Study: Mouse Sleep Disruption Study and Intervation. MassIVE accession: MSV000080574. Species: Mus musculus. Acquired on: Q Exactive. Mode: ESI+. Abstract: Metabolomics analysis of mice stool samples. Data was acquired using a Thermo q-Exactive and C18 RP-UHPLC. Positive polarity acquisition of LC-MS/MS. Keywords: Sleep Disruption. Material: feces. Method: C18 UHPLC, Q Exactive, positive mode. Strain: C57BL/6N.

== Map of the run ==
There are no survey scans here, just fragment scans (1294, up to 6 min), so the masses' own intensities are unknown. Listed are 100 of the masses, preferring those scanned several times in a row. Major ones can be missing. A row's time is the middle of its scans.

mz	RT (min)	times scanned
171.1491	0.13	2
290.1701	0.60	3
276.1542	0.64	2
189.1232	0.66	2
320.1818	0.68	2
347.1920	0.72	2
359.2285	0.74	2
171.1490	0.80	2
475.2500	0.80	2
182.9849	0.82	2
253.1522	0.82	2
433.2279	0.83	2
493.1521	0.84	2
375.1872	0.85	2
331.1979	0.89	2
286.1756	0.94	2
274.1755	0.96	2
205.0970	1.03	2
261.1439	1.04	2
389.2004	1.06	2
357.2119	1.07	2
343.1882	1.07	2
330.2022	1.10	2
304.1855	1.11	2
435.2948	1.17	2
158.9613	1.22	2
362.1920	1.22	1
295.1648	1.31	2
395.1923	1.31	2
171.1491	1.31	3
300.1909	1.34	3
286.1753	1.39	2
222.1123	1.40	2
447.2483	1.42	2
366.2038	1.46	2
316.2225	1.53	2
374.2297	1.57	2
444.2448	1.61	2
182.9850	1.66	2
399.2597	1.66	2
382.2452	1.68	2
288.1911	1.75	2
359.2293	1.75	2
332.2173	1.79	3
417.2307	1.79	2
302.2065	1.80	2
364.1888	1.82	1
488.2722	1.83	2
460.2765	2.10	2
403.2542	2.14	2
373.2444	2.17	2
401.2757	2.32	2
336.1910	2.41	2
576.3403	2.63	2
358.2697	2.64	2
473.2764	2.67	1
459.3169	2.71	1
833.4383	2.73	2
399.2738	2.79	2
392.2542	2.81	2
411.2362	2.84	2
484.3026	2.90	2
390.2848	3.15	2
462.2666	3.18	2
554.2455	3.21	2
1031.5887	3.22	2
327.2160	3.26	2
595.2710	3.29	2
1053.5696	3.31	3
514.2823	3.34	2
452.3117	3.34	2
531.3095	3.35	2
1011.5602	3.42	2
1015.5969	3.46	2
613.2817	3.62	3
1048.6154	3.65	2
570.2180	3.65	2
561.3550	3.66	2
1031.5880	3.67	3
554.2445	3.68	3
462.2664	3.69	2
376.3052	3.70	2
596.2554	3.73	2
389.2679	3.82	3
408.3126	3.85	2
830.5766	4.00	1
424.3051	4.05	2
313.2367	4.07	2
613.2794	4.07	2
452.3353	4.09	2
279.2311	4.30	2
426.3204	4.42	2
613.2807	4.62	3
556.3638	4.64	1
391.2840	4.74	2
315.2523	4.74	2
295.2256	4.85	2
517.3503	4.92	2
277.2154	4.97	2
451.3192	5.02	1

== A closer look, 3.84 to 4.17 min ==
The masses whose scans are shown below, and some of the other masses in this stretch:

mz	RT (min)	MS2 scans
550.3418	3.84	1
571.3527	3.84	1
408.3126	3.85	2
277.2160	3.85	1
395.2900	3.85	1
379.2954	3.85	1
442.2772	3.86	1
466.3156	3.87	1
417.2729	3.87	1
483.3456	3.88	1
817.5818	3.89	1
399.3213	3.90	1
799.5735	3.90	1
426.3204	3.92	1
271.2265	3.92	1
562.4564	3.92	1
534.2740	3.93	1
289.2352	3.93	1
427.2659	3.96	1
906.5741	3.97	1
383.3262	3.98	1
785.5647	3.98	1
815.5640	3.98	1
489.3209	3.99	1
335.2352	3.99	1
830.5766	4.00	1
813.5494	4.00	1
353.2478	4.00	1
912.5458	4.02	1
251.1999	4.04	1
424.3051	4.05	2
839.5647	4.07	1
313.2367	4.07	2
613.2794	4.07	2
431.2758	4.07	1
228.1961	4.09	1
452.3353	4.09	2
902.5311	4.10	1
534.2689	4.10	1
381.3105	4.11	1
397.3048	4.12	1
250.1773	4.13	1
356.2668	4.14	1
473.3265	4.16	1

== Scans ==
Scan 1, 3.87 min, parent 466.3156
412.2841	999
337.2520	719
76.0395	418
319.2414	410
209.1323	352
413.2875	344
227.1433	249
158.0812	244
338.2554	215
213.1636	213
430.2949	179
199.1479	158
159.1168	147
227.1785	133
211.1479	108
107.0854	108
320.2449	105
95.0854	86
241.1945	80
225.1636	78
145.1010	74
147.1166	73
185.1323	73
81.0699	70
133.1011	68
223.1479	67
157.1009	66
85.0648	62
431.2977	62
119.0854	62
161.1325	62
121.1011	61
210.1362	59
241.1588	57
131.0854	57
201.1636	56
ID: Level 2: glycocholic acid | C26H43NO6 | [M+H]+ | CC(CCC(=O)NCC(=O)O)C1CCC2C3C(O)CC4CC(O)CCC4(C)C3CC(O)C12C.
Assigned peaks: 76.0395: C2H6NO2+ | 81.0699: C6H9+ | 85.0648: C5H9O+ | 95.0854: C7H11+ | 107.0854: C8H11+ | 119.0854: C9H11+ | 121.1011: C9H13+ | 131.0854: C10H11+ | 133.1011: C10H13+ | 145.1010: C11H13+ | 147.1166: C11H15+ | 157.1009: C12H13+ | 158.0812: C7H12NO3+ | 159.1168: C12H15+ | 161.1325: C12H17+ | 185.1323: C14H17+ | 199.1479: C15H19+ | 201.1636: C15H21+ | 209.1323: C16H17+ | 211.1479: C16H19+ | 213.1636: C16H21+ | 223.1479: C17H19+ | 225.1636: C17H21+ | 227.1433: C16H19O+ | 227.1785: C17H23+ | 241.1588: C17H21O+ | 241.1945: C18H25+ | 319.2414: C24H31+ | 337.2520: C24H33O+ | 412.2841: C26H38NO3+ (3 H2O lost) | 430.2949: C26H40NO4+ (2 H2O lost)

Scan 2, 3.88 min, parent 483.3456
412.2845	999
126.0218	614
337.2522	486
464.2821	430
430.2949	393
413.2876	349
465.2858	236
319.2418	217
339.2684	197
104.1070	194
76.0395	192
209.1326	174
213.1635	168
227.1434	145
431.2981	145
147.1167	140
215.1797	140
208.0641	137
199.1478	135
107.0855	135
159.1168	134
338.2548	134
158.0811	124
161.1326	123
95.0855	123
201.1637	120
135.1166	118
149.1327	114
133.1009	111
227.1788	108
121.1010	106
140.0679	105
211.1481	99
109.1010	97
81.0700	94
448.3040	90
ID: Elutes with scan 1, and together they fit one molecule, C26H43NO6, as [M+H]+ there and [M+NH4]+ here. That would make the ion C26H47N2O6+.
Chance of each structure for C26H43NO6 [M+NH4]+: 0.15 glycohyocholic acid, CC(CCC(=O)NCC(=O)O)C1CCC2C3C(O)C(O)C4CC(O)CCC4(C)C3CCC12C | 0.07 CC(CCC(=O)NCC(=O)O)C1CCC2C3(O)CCC4CC(O)CCC4(C)C3CC(O)C12C | 0.06 glycocholic acid, CC(CCC(=O)NCC(=O)O)C1CCC2C3C(O)CC4CC(O)CCC4(C)C3CC(O)C12C | 0.04 CC(CCC(=O)NCC(=O)O)C1CCC2C3CC(O)C4CC(O)CCC4(C)C3CC(O)C12C | 0.68 none of these
Assigned peaks: 76.0395: C2H6NO2+ | 81.0700: C6H9+ | 95.0855: C7H11+ | 104.1070: C5H14NO+ | 107.0855: C8H11+ | 109.1010: C8H13+ | 121.1010: C9H13+ | 133.1009: C10H13+ | 135.1166: C10H15+ | 147.1167: C11H15+ | 149.1327: C11H17+ | 158.0811: C7H12NO3+ | 159.1168: C12H15+ | 161.1326: C12H17+ | 199.1478: C15H19+ | 201.1637: C15H21+ | 209.1326: C16H17+ | 211.1481: C16H19+ | 213.1635: C16H21+ | 215.1797: C16H23+ | 227.1434: C16H19O+ | 227.1788: C17H23+ | 319.2418: C24H31+ | 337.2522: C24H33O+ | 339.2684: C24H35O+ | 412.2845: C26H38NO3+ | 430.2949: C26H40NO4+ (2 H2O + NH3 lost) | 448.3040: C26H42NO5+ (H2O + NH3 lost)

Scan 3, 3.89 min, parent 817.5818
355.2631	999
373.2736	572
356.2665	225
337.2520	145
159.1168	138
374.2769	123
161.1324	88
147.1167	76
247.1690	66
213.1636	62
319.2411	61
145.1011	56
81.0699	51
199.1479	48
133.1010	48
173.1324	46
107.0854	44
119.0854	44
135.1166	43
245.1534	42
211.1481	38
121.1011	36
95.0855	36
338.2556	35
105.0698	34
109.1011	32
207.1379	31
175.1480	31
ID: Ion formula C48H81O10+; adduct and structure open. (p = 1.00).
Assigned peaks: 81.0699: C6H9+ | 107.0854: C8H11+ | 119.0854: C9H11+ | 133.1010: C10H13+ | 135.1166: C10H15+ | 145.1011: C11H13+ | 147.1167: C11H15+ | 159.1168: C12H15+ | 161.1324: C12H17+ | 173.1324: C13H17+ | 199.1479: C15H19+ | 213.1636: C16H21+ | 245.1534: C16H21O2+ | 247.1690: C16H23O2+ | 319.2411: C24H31+ | 337.2520: C24H33O+ | 355.2631: C24H35O2+ | 373.2736: C24H37O3+

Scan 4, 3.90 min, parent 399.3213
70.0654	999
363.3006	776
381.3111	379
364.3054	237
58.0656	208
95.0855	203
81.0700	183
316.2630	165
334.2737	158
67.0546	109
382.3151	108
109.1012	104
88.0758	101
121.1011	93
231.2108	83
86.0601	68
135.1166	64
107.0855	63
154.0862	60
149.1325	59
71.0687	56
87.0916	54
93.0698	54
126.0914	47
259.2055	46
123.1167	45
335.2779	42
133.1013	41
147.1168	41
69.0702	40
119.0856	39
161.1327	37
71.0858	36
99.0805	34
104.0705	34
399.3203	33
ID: Ion formula C22H43N2O4+; adduct and structure open. (p = 0.99).
Assigned peaks: 58.0656: C3H8N+ | 67.0546: C5H7+ | 69.0702: C5H9+ | 70.0654: C4H8N+ | 81.0700: C6H9+ | 86.0601: C4H8NO+ | 87.0916: C4H11N2+ | 88.0758: C4H10NO+ | 93.0698: C7H9+ | 95.0855: C7H11+ | 107.0855: C8H11+ | 109.1012: C8H13+ | 121.1011: C9H13+ | 123.1167: C9H15+ | 126.0914: C7H12NO+ | 133.1013: C10H13+ | 135.1166: C10H15+ | 147.1168: C11H15+ | 149.1325: C11H17+ | 154.0862: C8H12NO2+ | 316.2630: C21H34NO+ | 334.2737: C21H36NO2+ | 363.3006: C22H39N2O2+ (2 H2O lost) | 381.3111: C22H41N2O3+ (H2O lost) | 399.3203: C22H43N2O4+ precursor

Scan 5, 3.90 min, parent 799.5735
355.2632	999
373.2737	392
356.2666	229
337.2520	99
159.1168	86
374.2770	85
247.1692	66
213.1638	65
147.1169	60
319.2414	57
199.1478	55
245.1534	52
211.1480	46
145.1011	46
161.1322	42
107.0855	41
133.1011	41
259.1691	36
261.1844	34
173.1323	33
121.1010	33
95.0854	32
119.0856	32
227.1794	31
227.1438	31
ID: Best ion formula, uncertain: C48H79O9+. This ion alone may not settle the call. (p = 0.73).
Assigned peaks: 107.0855: C8H11+ | 133.1011: C10H13+ | 145.1011: C11H13+ | 147.1169: C11H15+ | 159.1168: C12H15+ | 161.1322: C12H17+ | 199.1478: C15H19+ | 211.1480: C16H19+ | 213.1638: C16H21+ | 245.1534: C16H21O2+ | 247.1692: C16H23O2+ | 319.2414: C24H31+ | 337.2520: C24H33O+ | 355.2632: C24H35O2+ | 373.2737: C24H37O3+

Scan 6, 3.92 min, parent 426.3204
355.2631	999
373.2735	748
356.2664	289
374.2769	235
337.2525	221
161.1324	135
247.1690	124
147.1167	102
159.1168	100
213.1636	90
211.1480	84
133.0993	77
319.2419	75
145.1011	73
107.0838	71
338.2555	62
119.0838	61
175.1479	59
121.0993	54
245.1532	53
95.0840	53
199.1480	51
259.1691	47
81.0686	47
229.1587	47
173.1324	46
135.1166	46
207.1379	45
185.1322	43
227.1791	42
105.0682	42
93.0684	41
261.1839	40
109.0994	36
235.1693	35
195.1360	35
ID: C24H40O5, seen as [M+NH4]+. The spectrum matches cholic acid, CC(CCC(=O)O)C1CCC2C3C(O)CC4CC(O)CCC4(C)C3CC(O)C12C (MSI level 2).
Assigned peaks: 135.1166: C10H15+ | 145.1011: C11H13+ | 147.1167: C11H15+ | 159.1168: C12H15+ | 161.1324: C12H17+ | 173.1324: C13H17+ | 185.1322: C14H17+ | 199.1480: C15H19+ | 213.1636: C16H21+ | 227.1791: C17H23+ | 337.2525: C24H33O+ | 355.2631: C24H35O2+ | 373.2735: C24H37O3+ (2 H2O + NH3 lost)

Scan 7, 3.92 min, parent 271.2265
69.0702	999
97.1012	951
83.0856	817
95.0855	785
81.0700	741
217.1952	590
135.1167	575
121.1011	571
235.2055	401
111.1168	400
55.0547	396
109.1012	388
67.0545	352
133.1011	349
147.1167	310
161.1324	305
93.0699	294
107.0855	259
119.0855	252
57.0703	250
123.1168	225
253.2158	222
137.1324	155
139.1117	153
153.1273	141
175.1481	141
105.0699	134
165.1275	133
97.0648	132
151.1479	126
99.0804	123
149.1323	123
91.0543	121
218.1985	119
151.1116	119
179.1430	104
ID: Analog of FA 16:1; mass difference +15.9949, +O. 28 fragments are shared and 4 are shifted. That gives C16H30O3 ([M+H]+). Suggests an extra oxygen (hydroxylated or oxidized form). The scaffold is a hypothesis.
Assigned peaks: 55.0547: C4H7+ | 57.0703: C4H9+ | 67.0545: C5H7+ | 69.0702: C5H9+ | 81.0700: C6H9+ | 83.0856: C6H11+ | 91.0543: C7H7+ | 93.0699: C7H9+ | 95.0855: C7H11+ | 97.0648: C6H9O+ | 97.1012: C7H13+ | 99.0804: C6H11O+ | 107.0855: C8H11+ | 109.1012: C8H13+ | 111.1168: C8H15+ | 121.1011: C9H13+ | 123.1168: C9H15+ | 135.1167: C10H15+ | 137.1324: C10H17+ | 139.1117: C9H15O+ | 149.1323: C11H17+ | 151.1479: C11H19+ | 153.1273: C10H17O+ | 235.2055: C16H27O+ (2 H2O lost) | 253.2158: C16H29O2+ (H2O lost)

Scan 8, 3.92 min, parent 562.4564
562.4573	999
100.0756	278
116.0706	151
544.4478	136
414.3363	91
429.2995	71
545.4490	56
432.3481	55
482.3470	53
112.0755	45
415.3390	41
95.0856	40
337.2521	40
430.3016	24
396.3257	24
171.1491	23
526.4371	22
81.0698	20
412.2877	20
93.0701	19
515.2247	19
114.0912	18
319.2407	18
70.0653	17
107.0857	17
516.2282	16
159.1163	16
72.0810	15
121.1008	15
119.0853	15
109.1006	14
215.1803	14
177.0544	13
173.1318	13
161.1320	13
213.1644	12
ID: Likely formula C33H59N3O4 ([M+H]+, ion C33H60N3O4+). (p = 0.95).
Chance of each structure for C33H59N3O4 [M+H]+: 0.21 CC(=O)NCCCCNCCCNC(=O)CCC(C)C1CCC2C3CCC4CC(O)CCC4(C)C3CC(O)C12C | 0.13 CC(=O)NCCCCNCCCNC(=O)CCC(C)C1CCC2C3CC(O)C4CC(O)CCC4(C)C3CCC12C | 0.66 none of these
Assigned peaks: 70.0653: C4H8N+ | 72.0810: C4H10N+ | 81.0698: C6H9+ | 93.0701: C7H9+ | 95.0856: C7H11+ | 100.0756: C5H10NO+ | 107.0857: C8H11+ | 109.1006: C8H13+ | 112.0755: C6H10NO+ | 114.0912: C6H12NO+ | 116.0706: C5H10NO2+ | 119.0853: C9H11+ | 121.1008: C9H13+ | 159.1163: C12H15+ | 161.1320: C12H17+ | 171.1491: C9H19N2O+ | 173.1318: C13H17+ | 177.0544: C10H9O3+ | 213.1644: C16H21+ | 215.1803: C16H23+ | 414.3363: C27H44NO2+ | 432.3481: C27H46NO3+ | 526.4371: C33H56N3O2+ (2 H2O lost) | 544.4478: C33H58N3O3+ (H2O lost) | 562.4573: C33H60N3O4+ precursor

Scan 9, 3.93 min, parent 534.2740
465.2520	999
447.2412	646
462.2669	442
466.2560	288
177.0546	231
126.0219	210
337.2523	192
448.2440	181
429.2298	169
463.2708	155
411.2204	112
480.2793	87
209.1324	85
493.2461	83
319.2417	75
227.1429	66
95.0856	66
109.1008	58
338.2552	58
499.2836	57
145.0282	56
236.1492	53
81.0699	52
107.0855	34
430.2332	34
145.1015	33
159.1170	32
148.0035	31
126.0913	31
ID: By mass alone: 109.1008 C8H13+, 95.0856 C7H11+, 81.0699 C6H9+.

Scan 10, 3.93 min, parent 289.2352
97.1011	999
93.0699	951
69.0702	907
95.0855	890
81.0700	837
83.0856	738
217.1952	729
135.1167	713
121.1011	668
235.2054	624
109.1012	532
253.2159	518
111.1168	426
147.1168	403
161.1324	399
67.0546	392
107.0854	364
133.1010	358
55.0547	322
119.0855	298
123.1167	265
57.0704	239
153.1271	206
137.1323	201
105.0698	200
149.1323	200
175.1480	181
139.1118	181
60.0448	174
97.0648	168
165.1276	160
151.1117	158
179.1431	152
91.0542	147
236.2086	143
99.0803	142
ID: Likely formula C16H32O4 ([M+H]+, ion C16H33O4+). (p = 1.00).
Chance of each structure for C16H32O4 [M+H]+: 0.13 10,16-dihydroxyhexadecanoic acid, O=C(O)CCCCCCCCC(O)CCCCCCO | 0.05 9,16-dihydroxy-palmitic acid, O=C(O)CCCCCCCC(O)CCCCCCCO | 0.03 11,16-dihydroxyhexadecanoic acid, O=C(O)CCCCCCCCCC(O)CCCCCO | 0.79 none of these
Assigned peaks: 55.0547: C4H7+ | 57.0704: C4H9+ | 67.0546: C5H7+ | 69.0702: C5H9+ | 81.0700: C6H9+ | 83.0856: C6H11+ | 91.0542: C7H7+ | 93.0699: C7H9+ | 95.0855: C7H11+ | 97.0648: C6H9O+ | 97.1011: C7H13+ | 99.0803: C6H11O+ | 105.0698: C8H9+ | 107.0854: C8H11+ | 109.1012: C8H13+ | 111.1168: C8H15+ | 119.0855: C9H11+ | 121.1011: C9H13+ | 123.1167: C9H15+ | 133.1010: C10H13+ | 135.1167: C10H15+ | 137.1323: C10H17+ | 139.1118: C9H15O+ | 147.1168: C11H15+ | 149.1323: C11H17+ | 151.1117: C10H15O+ | 153.1271: C10H17O+ | 175.1480: C13H19+ | 217.1952: C16H25+ | 235.2054: C16H27O+ (3 H2O lost) | 253.2159: C16H29O2+ (2 H2O lost)

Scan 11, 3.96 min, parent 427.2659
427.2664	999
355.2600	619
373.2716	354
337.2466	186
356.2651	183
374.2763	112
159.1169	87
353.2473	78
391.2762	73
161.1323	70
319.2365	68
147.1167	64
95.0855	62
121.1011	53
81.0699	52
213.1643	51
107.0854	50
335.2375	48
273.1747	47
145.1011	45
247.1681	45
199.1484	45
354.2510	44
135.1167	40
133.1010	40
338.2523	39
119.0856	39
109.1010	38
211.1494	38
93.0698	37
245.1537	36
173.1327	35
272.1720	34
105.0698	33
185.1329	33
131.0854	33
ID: By mass alone: 173.1327 C13H17+, 161.1323 C12H17+, 159.1169 C12H15+, 147.1167 C11H15+, 145.1011 C11H13+, 135.1167 C10H15+, 133.1010 C10H13+, 131.0854 C10H11+, 121.1011 C9H13+, 119.0856 C9H11+, 109.1010 C8H13+, 107.0854 C8H11+, 105.0698 C8H9+, 95.0855 C7H11+, 93.0698 C7H9+, 81.0699 C6H9+.

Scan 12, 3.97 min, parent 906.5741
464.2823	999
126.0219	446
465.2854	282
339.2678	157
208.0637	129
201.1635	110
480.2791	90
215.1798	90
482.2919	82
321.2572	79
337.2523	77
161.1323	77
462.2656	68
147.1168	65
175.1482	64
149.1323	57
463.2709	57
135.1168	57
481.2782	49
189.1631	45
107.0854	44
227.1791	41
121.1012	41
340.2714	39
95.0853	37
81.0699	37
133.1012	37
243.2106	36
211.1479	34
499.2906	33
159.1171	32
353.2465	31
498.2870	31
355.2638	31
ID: By mass alone: 161.1323 C12H17+, 149.1323 C11H17+, 147.1168 C11H15+, 135.1168 C10H15+.

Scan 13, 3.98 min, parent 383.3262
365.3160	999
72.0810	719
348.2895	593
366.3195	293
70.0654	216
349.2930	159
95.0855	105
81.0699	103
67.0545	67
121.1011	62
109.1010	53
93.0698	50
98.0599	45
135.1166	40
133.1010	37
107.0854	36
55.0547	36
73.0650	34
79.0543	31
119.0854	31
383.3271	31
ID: Likely formula C22H42N2O3 ([M+H]+, ion C22H43N2O3+). (p = 0.97).
Assigned peaks: 67.0545: C5H7+ | 70.0654: C4H8N+ | 72.0810: C4H10N+ | 81.0699: C6H9+ | 93.0698: C7H9+ | 95.0855: C7H11+ | 98.0599: C5H8NO+ | 109.1010: C8H13+ | 121.1011: C9H13+ | 135.1166: C10H15+ | 348.2895: C22H38NO2+ (H2O + NH3 lost) | 365.3160: C22H41N2O2+ (H2O lost) | 383.3271: C22H43N2O3+ precursor

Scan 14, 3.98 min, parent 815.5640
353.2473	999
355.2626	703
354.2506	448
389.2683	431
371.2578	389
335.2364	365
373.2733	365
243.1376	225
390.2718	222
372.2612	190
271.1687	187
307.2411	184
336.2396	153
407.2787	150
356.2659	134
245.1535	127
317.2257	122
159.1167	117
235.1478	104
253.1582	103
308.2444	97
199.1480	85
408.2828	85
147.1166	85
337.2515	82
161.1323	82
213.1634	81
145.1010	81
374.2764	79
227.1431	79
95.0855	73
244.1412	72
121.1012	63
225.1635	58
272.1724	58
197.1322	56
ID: By mass alone: 161.1323 C12H17+, 159.1167 C12H15+, 147.1166 C11H15+, 145.1010 C11H13+, 121.1012 C9H13+, 95.0855 C7H11+.

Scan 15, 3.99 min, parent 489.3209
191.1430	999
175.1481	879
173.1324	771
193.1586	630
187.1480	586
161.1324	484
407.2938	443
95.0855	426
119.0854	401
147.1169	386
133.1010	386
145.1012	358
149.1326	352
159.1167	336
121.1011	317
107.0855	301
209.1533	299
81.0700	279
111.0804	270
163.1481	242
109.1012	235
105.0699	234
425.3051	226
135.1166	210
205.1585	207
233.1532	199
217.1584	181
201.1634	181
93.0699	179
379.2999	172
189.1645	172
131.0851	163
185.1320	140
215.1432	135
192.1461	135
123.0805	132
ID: Likely formula C29H44O6 ([M+H]+, ion C29H45O6+). (p = 0.92).
Chance of each structure for C29H44O6 [M+H]+: 0.16 CC1(C)CCC2(C(=O)O)CCC3=C(CCC4C3(C)CCC3C4(C)CC(O)C(O)C3(C)C(=O)O)C2C1 | 0.84 none of these
Assigned peaks: 81.0700: C6H9+ | 93.0699: C7H9+ | 95.0855: C7H11+ | 105.0699: C8H9+ | 107.0855: C8H11+ | 109.1012: C8H13+ | 111.0804: C7H11O+ | 119.0854: C9H11+ | 121.1011: C9H13+ | 123.0805: C8H11O+ | 131.0851: C10H11+ | 133.1010: C10H13+ | 135.1166: C10H15+ | 145.1012: C11H13+ | 147.1169: C11H15+ | 149.1326: C11H17+ | 159.1167: C12H15+ | 161.1324: C12H17+ | 163.1481: C12H19+ | 173.1324: C13H17+ | 175.1481: C13H19+ | 185.1320: C14H17+ | 187.1480: C14H19+ | 189.1645: C14H21+ | 191.1430: C13H19O+ | 193.1586: C13H21O+ | 201.1634: C15H21+ | 205.1585: C14H21O+ | 209.1533: C13H21O2+ | 215.1432: C15H19O+ | 217.1584: C15H21O+ | 233.1532: C15H21O2+ | 379.2999: C27H39O+ | 407.2938: C28H39O2+ | 425.3051: C28H41O3+ (CH2O2 + H2O lost)

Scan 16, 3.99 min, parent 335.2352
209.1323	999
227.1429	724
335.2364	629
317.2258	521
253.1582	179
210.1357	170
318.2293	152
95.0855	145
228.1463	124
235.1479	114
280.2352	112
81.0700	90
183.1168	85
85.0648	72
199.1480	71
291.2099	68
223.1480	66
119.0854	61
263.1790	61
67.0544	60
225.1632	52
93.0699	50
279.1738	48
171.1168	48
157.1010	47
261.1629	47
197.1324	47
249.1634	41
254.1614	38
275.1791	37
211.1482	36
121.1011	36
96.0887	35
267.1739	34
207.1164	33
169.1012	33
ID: Best ion formula, uncertain: C24H31O+. (p = 0.85).
Assigned peaks: 67.0544: C5H7+ | 81.0700: C6H9+ | 85.0648: C5H9O+ | 93.0699: C7H9+ | 95.0855: C7H11+ | 119.0854: C9H11+ | 157.1010: C12H13+ | 171.1168: C13H15+ | 183.1168: C14H15+ | 197.1324: C15H17+ | 199.1480: C15H19+ | 209.1323: C16H17+ | 223.1480: C17H19+ | 225.1632: C17H21+ | 227.1429: C16H19O+ | 235.1479: C18H19+ | 249.1634: C19H21+ (C5H10O lost) | 253.1582: C18H21O+ (C6H10 lost) | 261.1629: C20H21+ (C4H10O lost) | 263.1790: C20H23+ (C4H8O lost) | 279.1738: C20H23O+ (C4H8 lost) | 291.2099: C22H27+ (C2H4O lost) | 317.2258: C24H29+ (H2O lost) | 335.2364: C24H31O+ precursor

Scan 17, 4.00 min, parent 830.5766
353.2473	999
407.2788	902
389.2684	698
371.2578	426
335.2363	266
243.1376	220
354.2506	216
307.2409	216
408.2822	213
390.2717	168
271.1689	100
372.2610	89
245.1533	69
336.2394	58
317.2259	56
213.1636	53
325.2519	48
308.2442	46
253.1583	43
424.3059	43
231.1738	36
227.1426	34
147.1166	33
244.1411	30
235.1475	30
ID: [2M+NH4]+ of C24H38O5; probably 3-Dehydrocholic acid, CC(CCC(=O)O)C1CCC2C3C(O)CC4CC(=O)CCC4(C)C3CC(O)C12C or a near isomer. This ion alone may not settle the call. (p = 0.77).
Assigned peaks: 213.1636: C16H21+ | 243.1376: C16H19O2+ | 245.1533: C16H21O2+ | 253.1583: C18H21O+ | 271.1689: C18H23O2+ | 307.2409: C23H31+ | 317.2259: C24H29+ | 325.2519: C23H33O+ | 335.2363: C24H31O+ | 353.2473: C24H33O2+ | 371.2578: C24H35O3+ | 389.2684: C24H37O4+ | 407.2788: C24H39O5+ | 424.3059: C24H42NO5+

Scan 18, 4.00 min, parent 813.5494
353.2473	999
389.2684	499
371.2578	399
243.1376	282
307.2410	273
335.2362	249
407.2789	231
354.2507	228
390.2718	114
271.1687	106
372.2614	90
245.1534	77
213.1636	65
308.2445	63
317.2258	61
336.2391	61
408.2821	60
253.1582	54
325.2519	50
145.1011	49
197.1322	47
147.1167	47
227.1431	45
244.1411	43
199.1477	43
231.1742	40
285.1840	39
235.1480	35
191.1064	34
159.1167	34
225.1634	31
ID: Comes out with scan 17, and together they fit one molecule, C24H38O5, as [2M+NH4]+ there and [2M+H]+ here. That would make the ion C48H77O10+.
Assigned peaks: 145.1011: C11H13+ | 147.1167: C11H15+ | 197.1322: C15H17+ | 199.1477: C15H19+ | 213.1636: C16H21+ | 227.1431: C16H19O+ | 243.1376: C16H19O2+ | 245.1534: C16H21O2+ | 253.1582: C18H21O+ | 271.1687: C18H23O2+ | 307.2410: C23H31+ | 317.2258: C24H29+ | 325.2519: C23H33O+ | 335.2362: C24H31O+ | 353.2473: C24H33O2+ | 371.2578: C24H35O3+ | 389.2684: C24H37O4+ | 407.2789: C24H39O5+

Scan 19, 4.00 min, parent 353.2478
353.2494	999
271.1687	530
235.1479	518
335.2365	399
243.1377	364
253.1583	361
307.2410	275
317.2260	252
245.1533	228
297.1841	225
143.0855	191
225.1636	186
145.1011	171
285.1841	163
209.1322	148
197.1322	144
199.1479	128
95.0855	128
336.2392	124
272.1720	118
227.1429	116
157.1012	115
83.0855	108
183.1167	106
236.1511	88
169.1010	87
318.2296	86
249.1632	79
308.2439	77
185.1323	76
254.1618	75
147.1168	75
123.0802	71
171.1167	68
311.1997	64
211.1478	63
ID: Best ion formula, uncertain: C24H33O2+. Possibly formed in the source. (p = 0.80).
Assigned peaks: 83.0855: C6H11+ | 95.0855: C7H11+ | 123.0802: C8H11O+ | 143.0855: C11H11+ | 145.1011: C11H13+ | 147.1168: C11H15+ | 157.1012: C12H13+ | 169.1010: C13H13+ | 171.1167: C13H15+ | 183.1167: C14H15+ | 185.1323: C14H17+ | 197.1322: C15H17+ | 199.1479: C15H19+ | 209.1322: C16H17+ | 211.1478: C16H19+ | 225.1636: C17H21+ | 227.1429: C16H19O+ | 235.1479: C18H19+ | 243.1377: C16H19O2+ | 245.1533: C16H21O2+ | 249.1632: C19H21+ | 253.1583: C18H21O+ | 271.1687: C18H23O2+ (C6H10 lost) | 285.1841: C19H25O2+ (C5H8 lost) | 297.1841: C20H25O2+ (C4H8 lost) | 307.2410: C23H31+ (CH2O2 lost) | 311.1997: C21H27O2+ (C3H6 lost) | 317.2260: C24H29+ (2 H2O lost) | 335.2365: C24H31O+ (H2O lost) | 353.2494: C24H33O2+ precursor

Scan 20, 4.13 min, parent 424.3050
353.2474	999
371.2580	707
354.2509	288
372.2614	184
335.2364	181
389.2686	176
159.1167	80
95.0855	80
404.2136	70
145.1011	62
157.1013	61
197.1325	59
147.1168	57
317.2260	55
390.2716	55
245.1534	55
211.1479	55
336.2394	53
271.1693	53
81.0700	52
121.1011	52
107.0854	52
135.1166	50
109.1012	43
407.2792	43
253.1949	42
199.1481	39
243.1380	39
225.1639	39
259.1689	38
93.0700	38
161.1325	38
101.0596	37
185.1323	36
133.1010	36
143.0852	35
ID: Appears at about the same time as scan 17, and the two masses fit one molecule, C24H38O5, as [2M+NH4]+ there and [M+NH4]+ here. [M+NH4]+ of C24H38O5; probably 3-Dehydrocholic acid, CC(CCC(=O)O)C1CCC2C3C(O)CC4CC(=O)CCC4(C)C3CC(O)C12C or a near isomer. (p = 0.85).
Chance of each structure for C24H38O5 [M+NH4]+: 0.38 3-Dehydrocholic acid, CC(CCC(=O)O)C1CCC2C3C(O)CC4CC(=O)CCC4(C)C3CC(O)C12C | 0.62 none of these
Assigned peaks: 81.0700: C6H9+ | 95.0855: C7H11+ | 107.0854: C8H11+ | 109.1012: C8H13+ | 121.1011: C9H13+ | 135.1166: C10H15+ | 145.1011: C11H13+ | 147.1168: C11H15+ | 157.1013: C12H13+ | 159.1167: C12H15+ | 197.1325: C15H17+ | 211.1479: C16H19+ | 335.2364: C24H31O+ | 353.2474: C24H33O2+ | 371.2580: C24H35O3+ (2 H2O + NH3 lost) | 389.2686: C24H37O4+ (H2O + NH3 lost) | 407.2792: C24H39O5+ (NH3 lost)

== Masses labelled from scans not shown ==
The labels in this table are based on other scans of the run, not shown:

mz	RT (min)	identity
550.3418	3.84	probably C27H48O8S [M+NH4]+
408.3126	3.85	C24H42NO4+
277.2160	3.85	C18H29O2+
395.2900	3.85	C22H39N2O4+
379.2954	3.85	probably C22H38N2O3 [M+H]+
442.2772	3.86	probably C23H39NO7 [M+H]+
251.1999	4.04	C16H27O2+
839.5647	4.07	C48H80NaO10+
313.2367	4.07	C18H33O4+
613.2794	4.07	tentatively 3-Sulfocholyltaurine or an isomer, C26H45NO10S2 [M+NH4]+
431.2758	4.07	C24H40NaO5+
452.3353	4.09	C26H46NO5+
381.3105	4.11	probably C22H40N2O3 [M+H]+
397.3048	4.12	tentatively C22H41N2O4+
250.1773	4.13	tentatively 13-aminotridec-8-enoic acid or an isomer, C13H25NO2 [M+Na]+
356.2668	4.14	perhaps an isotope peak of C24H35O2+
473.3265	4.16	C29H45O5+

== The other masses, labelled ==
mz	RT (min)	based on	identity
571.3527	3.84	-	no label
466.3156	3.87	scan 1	putatively glycocholic acid, C26H43NO6 [M+H]+
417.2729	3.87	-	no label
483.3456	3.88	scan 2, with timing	probably [M+NH4]+ of the molecule that gives 466.3156 (putatively glycocholic acid)
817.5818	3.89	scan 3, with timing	probably [2M+H]+ of the molecule that gives 426.3204 (putatively cholic acid)
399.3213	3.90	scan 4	C22H43N2O4+
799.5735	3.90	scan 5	tentatively C48H79O9+
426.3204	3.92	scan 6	putatively cholic acid, C24H40O5 [M+NH4]+
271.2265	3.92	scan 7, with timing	probably [M+H-H2O]+ of the molecule that gives 289.2352 (C16H32O4)
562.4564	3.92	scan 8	probably C33H59N3O4 [M+H]+
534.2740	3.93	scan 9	no label
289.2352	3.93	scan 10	probably C16H32O4 [M+H]+
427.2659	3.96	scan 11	no label
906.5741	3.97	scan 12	no label
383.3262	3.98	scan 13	probably C22H42N2O3 [M+H]+
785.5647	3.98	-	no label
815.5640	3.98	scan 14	no label
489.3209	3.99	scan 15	probably C29H44O6 [M+H]+
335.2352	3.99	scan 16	tentatively C24H31O+
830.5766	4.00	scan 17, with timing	probably [2M+NH4]+ of the molecule that gives 424.3051 (likely 3-Dehydrocholic acid or an isomer)
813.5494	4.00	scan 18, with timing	probably [2M+H]+ of the molecule that gives 424.3051 (likely 3-Dehydrocholic acid or an isomer)
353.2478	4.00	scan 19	tentatively C24H33O2+
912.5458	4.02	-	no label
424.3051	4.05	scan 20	likely 3-Dehydrocholic acid or an isomer, C24H38O5 [M+NH4]+
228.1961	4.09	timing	probably [M+H]+ of the molecule that gives 250.1773 (tentatively 13-aminotridec-8-enoic acid or an isomer)
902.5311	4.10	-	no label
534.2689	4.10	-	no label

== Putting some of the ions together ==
- At 3.87 min, 2 masses probably come from one molecule, putatively glycocholic acid (C26H43NO6): 466.3156 [M+H]+ and 483.3456 [M+NH4]+.
- At 3.92 min, 2 masses probably come from one molecule, putatively cholic acid (C24H40O5): 426.3204 [M+NH4]+ and 817.5818 [2M+H]+.
- At 3.93 min, 2 masses probably come from one molecule, C16H32O4: 289.2352 [M+H]+ and 271.2265 [M+H-H2O]+.
- At 4.05 min, 3 masses probably come from one molecule, likely 3-Dehydrocholic acid or an isomer (C24H38O5): 424.3051 [M+NH4]+, 813.5494 [2M+H]+ and 830.5766 [2M+NH4]+.
- At 4.13 min, 2 masses probably come from one molecule, tentatively 13-aminotridec-8-enoic acid or an isomer (C13H25NO2): 250.1773 [M+Na]+ and 228.1961 [M+H]+.